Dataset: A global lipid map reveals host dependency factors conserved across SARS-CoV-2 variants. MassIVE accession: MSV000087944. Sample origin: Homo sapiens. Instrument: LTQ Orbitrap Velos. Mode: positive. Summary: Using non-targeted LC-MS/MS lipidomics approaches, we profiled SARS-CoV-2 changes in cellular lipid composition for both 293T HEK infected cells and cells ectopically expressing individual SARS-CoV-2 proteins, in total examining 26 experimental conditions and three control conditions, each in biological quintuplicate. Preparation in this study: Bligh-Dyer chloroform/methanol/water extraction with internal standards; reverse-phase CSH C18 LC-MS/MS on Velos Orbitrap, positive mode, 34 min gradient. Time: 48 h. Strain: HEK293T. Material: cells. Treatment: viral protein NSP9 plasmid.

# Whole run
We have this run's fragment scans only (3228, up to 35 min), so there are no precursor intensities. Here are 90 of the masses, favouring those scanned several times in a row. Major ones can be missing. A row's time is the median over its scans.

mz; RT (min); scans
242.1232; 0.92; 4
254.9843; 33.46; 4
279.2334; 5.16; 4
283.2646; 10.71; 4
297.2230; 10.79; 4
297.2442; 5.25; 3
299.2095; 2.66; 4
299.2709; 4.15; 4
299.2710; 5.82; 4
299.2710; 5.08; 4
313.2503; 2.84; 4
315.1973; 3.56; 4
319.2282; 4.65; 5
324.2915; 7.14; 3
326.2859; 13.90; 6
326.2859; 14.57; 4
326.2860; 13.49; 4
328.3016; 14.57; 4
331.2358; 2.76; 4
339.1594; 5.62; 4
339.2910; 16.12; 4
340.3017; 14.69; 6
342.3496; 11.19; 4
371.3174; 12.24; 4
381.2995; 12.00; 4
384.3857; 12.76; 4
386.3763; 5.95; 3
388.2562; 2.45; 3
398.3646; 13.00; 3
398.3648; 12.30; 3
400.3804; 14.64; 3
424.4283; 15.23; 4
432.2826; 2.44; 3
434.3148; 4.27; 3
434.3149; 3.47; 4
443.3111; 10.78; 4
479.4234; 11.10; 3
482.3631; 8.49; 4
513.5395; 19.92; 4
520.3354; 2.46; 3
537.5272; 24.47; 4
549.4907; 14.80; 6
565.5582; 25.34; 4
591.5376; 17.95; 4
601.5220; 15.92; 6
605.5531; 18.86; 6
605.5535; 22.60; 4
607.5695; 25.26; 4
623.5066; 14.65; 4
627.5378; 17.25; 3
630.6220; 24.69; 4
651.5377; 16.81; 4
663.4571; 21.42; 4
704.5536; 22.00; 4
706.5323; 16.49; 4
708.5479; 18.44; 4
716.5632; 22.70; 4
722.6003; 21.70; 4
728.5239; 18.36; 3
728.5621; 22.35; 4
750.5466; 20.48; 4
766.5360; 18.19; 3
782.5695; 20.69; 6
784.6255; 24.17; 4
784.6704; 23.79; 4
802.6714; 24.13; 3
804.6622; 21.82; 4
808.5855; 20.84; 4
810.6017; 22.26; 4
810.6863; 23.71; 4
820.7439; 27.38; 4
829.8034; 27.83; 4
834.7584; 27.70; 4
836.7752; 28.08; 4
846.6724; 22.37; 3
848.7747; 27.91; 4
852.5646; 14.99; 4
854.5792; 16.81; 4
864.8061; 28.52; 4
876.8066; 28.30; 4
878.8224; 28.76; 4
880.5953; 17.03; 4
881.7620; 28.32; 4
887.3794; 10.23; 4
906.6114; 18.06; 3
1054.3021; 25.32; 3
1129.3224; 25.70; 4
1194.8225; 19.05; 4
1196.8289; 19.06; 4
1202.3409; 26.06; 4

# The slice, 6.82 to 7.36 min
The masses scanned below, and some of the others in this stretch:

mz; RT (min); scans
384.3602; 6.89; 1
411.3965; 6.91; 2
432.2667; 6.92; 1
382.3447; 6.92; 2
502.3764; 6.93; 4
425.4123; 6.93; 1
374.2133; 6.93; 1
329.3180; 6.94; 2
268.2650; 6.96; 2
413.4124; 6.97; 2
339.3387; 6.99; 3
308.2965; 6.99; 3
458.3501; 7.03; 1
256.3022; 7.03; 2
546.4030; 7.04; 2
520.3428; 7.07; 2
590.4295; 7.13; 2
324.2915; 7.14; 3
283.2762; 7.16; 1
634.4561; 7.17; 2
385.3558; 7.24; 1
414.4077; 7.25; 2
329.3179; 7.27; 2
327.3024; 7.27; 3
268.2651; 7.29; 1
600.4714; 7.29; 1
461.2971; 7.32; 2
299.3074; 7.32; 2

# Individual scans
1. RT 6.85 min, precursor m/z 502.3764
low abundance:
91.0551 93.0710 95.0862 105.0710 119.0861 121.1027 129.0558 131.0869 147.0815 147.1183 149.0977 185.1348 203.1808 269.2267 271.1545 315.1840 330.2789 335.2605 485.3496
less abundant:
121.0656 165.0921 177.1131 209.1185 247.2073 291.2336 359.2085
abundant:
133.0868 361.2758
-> The ion is C27H52NO7+. Estimated probability 0.95.
Fragment ions:
m/z 95.0862 C7H11+
m/z 119.0861 C9H11+
m/z 121.0656 C8H9O+
m/z 129.0558 C6H9O3+
m/z 131.0869 C10H11+
m/z 147.0815 C10H11O+
m/z 165.0921 C10H13O2+
m/z 203.1808 C15H23+
m/z 209.1185 C12H17O3+
m/z 247.2073 C17H27O+
m/z 359.2085 C18H31O7+
m/z 485.3496 C27H49O7+

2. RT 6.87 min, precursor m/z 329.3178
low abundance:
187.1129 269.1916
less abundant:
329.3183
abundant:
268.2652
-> The ion is C19H41N2O2+. Estimated probability 0.99.
Fragment ions:
m/z 268.2652 C17H34NO+
m/z 329.3183 precursor

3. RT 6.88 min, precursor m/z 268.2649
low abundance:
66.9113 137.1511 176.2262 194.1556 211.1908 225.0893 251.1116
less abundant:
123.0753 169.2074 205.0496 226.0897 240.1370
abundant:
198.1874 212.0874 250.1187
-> Ion formula probably C17H34NO+. This scan alone may not settle the call. Some main peaks are unassigned, so the spectrum may be mixed.

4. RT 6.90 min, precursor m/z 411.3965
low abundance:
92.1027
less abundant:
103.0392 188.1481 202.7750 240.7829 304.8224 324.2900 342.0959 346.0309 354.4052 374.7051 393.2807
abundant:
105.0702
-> Low-mass fragments fit 105.0702 C8H9+, 103.0392 C4H7O3+.

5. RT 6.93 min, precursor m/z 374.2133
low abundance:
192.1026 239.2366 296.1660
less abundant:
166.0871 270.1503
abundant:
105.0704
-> The ion is C25H28NO2+. Estimated probability 0.98.
Fragment ions:
m/z 105.0704 C8H9+
m/z 166.0871 C9H12NO2+
m/z 270.1503 C17H20NO2+
m/z 296.1660 C19H22NO2+

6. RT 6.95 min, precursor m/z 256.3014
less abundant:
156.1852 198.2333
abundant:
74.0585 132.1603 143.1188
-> Ion formula probably C17H38N+. Some main peaks are unassigned, so the spectrum may be mixed.

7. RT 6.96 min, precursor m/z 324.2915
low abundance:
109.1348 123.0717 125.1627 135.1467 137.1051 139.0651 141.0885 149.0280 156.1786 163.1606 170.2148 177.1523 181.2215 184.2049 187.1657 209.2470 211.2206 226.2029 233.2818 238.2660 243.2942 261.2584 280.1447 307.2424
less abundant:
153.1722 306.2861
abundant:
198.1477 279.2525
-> Ion formula probably C20H38NO2+. Some main peaks are unassigned, so the spectrum may be mixed.

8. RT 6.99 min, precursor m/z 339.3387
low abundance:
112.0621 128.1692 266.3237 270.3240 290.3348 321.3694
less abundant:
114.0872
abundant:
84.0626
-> Ion formula probably C21H43N2O+. This scan alone may not settle the call. Some main peaks are unassigned, so the spectrum may be mixed.

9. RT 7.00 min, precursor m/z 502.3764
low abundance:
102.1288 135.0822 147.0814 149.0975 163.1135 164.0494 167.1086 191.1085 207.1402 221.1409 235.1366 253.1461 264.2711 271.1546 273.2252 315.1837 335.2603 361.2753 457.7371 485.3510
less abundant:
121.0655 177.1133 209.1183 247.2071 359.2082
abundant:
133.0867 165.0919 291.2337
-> Tentatively CCCCCCCCCc1ccc(OCCOCCOCCOCCOCCOCCO)cc1 or a related isomer (C27H48O7, [M+NH4]+). Estimated probability 0.51. Class: Benzene and substituted derivatives.
Fragment ions:
m/z 121.0655 C8H9O+
m/z 147.0814 C10H11O+
m/z 165.0919 C10H13O2+
m/z 191.1085 C12H15O2+
m/z 209.1183 C12H17O3+
m/z 247.2071 C17H27O+
m/z 271.1546 C14H23O5+
m/z 359.2082 C18H31O7+
m/z 485.3510 C27H49O7+
Chance of each structure for C27H48O7 [M+NH4]+:
0.37 CCCCCCCCCc1ccc(OCCOCCOCCOCCOCCOCCO)cc1
0.29 CCCCCCC(C)(C)c1ccc(OCCOCCOCCOCCOCCOCCO)cc1
0.04 CCC(C)CCC(CC)c1ccc(OCCOCCOCCOCCOCCOCCO)cc1
0.30 not listed

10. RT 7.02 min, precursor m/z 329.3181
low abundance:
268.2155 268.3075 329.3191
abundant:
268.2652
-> The ion is C19H41N2O2+. Estimated probability 0.95.
Fragment ions:
m/z 268.2652 C17H34NO+
m/z 329.3191 precursor

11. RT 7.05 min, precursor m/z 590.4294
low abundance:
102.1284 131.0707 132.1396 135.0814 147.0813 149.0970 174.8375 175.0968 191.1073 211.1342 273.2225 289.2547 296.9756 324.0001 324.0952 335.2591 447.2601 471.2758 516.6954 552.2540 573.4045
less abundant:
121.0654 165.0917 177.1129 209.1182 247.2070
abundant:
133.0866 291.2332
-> Tentatively CCCCCCCCCc1ccc(OCCOCCOCCOCCOCCOCCOCCOCCO)cc1 or a related isomer (C31H56O9, [M+NH4]+). Estimated probability 0.52.
Fragment ions:
m/z 121.0654 C8H9O+
m/z 131.0707 C6H11O3+
m/z 147.0813 C10H11O+
m/z 149.0970 C10H13O+
m/z 165.0917 C10H13O2+
m/z 209.1182 C12H17O3+
m/z 247.2070 C17H27O+
m/z 273.2225 C19H29O+
m/z 289.2547 C20H33O+
m/z 291.2332 C19H31O2+
m/z 447.2601 C22H39O9+
m/z 573.4045 C31H57O9+
Chance of each structure for C31H56O9 [M+NH4]+:
0.29 CCCCCCCCCc1ccc(OCCOCCOCCOCCOCCOCCOCCOCCO)cc1
0.04 CCC(C)CCC(CC)c1ccc(OCCOCCOCCOCCOCCOCCOCCOCCO)cc1
0.04 CCCCCCC(C)(C)c1ccc(OCCOCCOCCOCCOCCOCCOCCOCCO)cc1
0.03 CCCCC(CCCC)c1ccc(OCCOCCOCCOCCOCCOCCOCCOCCO)cc1
0.60 not listed

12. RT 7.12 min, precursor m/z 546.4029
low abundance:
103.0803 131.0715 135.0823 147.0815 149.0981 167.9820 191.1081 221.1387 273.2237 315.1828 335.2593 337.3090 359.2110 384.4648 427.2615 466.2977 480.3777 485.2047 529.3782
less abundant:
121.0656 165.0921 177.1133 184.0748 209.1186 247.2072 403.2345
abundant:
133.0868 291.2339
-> Ranked ion formulas (unconfirmed): C29H56NO8+ 0.86. Under C29H56NO8+: peaks explained: 529.3782 C29H53O8+, 403.2345 C20H35O8+, 291.2339 C19H31O2+, 273.2237 C19H29O+, 247.2072 C17H27O+, 209.1186 C12H17O3+, 165.0921 C10H13O2+, 147.0815 C10H11O+, 121.0656 C8H9O+.

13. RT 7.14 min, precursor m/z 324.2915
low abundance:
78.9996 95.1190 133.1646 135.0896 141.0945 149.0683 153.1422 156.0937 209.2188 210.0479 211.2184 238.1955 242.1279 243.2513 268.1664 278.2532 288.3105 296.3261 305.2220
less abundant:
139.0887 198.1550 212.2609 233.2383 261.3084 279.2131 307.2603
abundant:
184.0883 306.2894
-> Ion formula probably C20H38NO2+. Some main peaks are unassigned, so the spectrum may be mixed.

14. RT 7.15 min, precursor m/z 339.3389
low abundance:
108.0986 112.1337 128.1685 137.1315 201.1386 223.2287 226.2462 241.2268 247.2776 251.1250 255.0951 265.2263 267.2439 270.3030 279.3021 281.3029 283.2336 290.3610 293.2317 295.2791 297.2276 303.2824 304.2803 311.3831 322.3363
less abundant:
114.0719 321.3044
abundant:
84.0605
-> Ion formula probably C21H43N2O+. This scan alone may not settle the call. Some main peaks are unassigned, so the spectrum may be mixed.

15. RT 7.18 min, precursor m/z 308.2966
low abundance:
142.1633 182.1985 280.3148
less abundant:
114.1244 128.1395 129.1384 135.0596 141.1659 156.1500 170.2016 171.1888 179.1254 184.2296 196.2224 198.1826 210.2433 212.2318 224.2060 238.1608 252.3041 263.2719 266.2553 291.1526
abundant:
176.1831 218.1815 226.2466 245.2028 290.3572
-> Not annotated.

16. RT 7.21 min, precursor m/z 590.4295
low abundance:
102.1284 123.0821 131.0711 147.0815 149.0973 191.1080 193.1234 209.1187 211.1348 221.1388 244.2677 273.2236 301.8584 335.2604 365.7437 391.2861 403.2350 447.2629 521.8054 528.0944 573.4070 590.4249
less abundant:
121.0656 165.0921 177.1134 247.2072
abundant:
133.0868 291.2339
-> Tentatively CCCCCCCCCc1ccc(OCCOCCOCCOCCOCCOCCOCCOCCO)cc1 or a related isomer (C31H56O9, [M+NH4]+). Estimated probability 0.52.
Fragment ions:
m/z 121.0656 C8H9O+
m/z 131.0711 C6H11O3+
m/z 147.0815 C10H11O+
m/z 149.0973 C10H13O+
m/z 165.0921 C10H13O2+
m/z 191.1080 C12H15O2+
m/z 209.1187 C12H17O3+
m/z 247.2072 C17H27O+
m/z 273.2236 C19H29O+
m/z 291.2339 C19H31O2+
m/z 447.2629 C22H39O9+
m/z 590.4249 precursor
Chance of each structure for C31H56O9 [M+NH4]+:
0.32 CCCCCCCCCc1ccc(OCCOCCOCCOCCOCCOCCOCCOCCO)cc1
0.06 CCCCCCC(C)(C)c1ccc(OCCOCCOCCOCCOCCOCCOCCOCCO)cc1
0.04 CCC(C)CCC(CC)c1ccc(OCCOCCOCCOCCOCCOCCOCCOCCO)cc1
0.04 CCCCC(CCCC)c1ccc(OCCOCCOCCOCCOCCOCCOCCOCCO)cc1
0.03 CCCCCC(C)(CC)c1ccc(OCCOCCOCCOCCOCCOCCOCCOCCO)cc1
0.51 not listed

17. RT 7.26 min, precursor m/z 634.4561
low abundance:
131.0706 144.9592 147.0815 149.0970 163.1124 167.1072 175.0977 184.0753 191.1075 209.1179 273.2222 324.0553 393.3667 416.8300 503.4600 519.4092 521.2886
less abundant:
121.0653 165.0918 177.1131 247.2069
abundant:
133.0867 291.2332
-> Nonoxynol-9, CCCCCCCCCc1ccc(OCCOCCOCCOCCOCCOCCOCCOCCOCCO)cc1 or a close isomer (C33H60O10, [M+NH4]+). Estimated probability 1.00. Class: Phenol ethers.
Fragment ions:
m/z 121.0653 C8H9O+
m/z 131.0706 C6H11O3+
m/z 133.0867 C6H13O3+
m/z 147.0815 C10H11O+
m/z 149.0970 C10H13O+
m/z 163.1124 C11H15O+
m/z 165.0918 C10H13O2+
m/z 167.1072 C10H15O2+
m/z 177.1131 C8H17O4+
m/z 209.1179 C12H17O3+
m/z 247.2069 C17H27O+
m/z 273.2222 C19H29O+
m/z 291.2332 C19H31O2+
Chance of each structure for C33H60O10 [M+NH4]+:
0.38 Nonoxynol-9, CCCCCCCCCc1ccc(OCCOCCOCCOCCOCCOCCOCCOCCOCCO)cc1
0.06 CCC(C)CC(C)(CC)c1ccc(OCCOCCOCCOCCOCCOCCOCCOCCOCCO)cc1
0.05 CCC(C)CCC(CC)c1ccc(OCCOCCOCCOCCOCCOCCOCCOCCOCCO)cc1
0.04 CCCCCCC(C)(C)c1ccc(OCCOCCOCCOCCOCCOCCOCCOCCOCCO)cc1
0.47 not listed

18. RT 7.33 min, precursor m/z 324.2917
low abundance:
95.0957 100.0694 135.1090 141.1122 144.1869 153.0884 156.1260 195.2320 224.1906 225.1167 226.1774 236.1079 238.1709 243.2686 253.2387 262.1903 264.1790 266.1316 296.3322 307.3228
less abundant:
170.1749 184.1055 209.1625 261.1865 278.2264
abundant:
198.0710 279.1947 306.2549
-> Ion formula probably C20H38NO2+. Some main peaks are unassigned, so the spectrum may be mixed.

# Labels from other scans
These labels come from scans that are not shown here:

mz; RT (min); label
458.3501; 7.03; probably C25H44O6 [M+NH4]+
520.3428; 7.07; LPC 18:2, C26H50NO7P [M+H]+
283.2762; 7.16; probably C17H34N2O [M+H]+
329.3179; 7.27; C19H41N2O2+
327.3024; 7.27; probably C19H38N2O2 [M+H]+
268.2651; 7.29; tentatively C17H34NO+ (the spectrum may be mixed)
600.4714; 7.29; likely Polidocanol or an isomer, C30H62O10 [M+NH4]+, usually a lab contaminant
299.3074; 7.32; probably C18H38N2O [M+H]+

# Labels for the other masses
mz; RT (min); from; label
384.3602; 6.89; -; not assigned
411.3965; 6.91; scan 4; not assigned
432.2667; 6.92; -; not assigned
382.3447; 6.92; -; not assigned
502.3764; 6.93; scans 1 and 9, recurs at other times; tentatively CCCCCCCCCc1ccc(OCCOCCOCCOCCOCCOCCO)cc1 or an isomer, C27H48O7 [M+NH4]+, usually a lab contaminant (perhaps background, or a peak's tail)
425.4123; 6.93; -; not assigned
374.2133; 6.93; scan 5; C25H28NO2+
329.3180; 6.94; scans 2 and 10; C19H41N2O2+
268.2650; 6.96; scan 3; tentatively C17H34NO+ (the spectrum may be mixed)
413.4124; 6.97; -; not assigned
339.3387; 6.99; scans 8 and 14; tentatively C21H43N2O+ (the spectrum may be mixed)
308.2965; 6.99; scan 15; not assigned
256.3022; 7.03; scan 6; tentatively C17H38N+ (the spectrum may be mixed)
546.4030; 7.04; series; likely a PEG-type polymer or detergent, one of a series 44.026 Da apart in neutral mass
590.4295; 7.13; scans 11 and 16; tentatively CCCCCCCCCc1ccc(OCCOCCOCCOCCOCCOCCOCCOCCO)cc1 or an isomer, C31H56O9 [M+NH4]+, usually a lab contaminant
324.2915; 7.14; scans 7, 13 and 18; tentatively C20H38NO2+ (the spectrum may be mixed)
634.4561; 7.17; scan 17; Nonoxynol-9 or an isomer, C33H60O10 [M+NH4]+, usually a lab contaminant
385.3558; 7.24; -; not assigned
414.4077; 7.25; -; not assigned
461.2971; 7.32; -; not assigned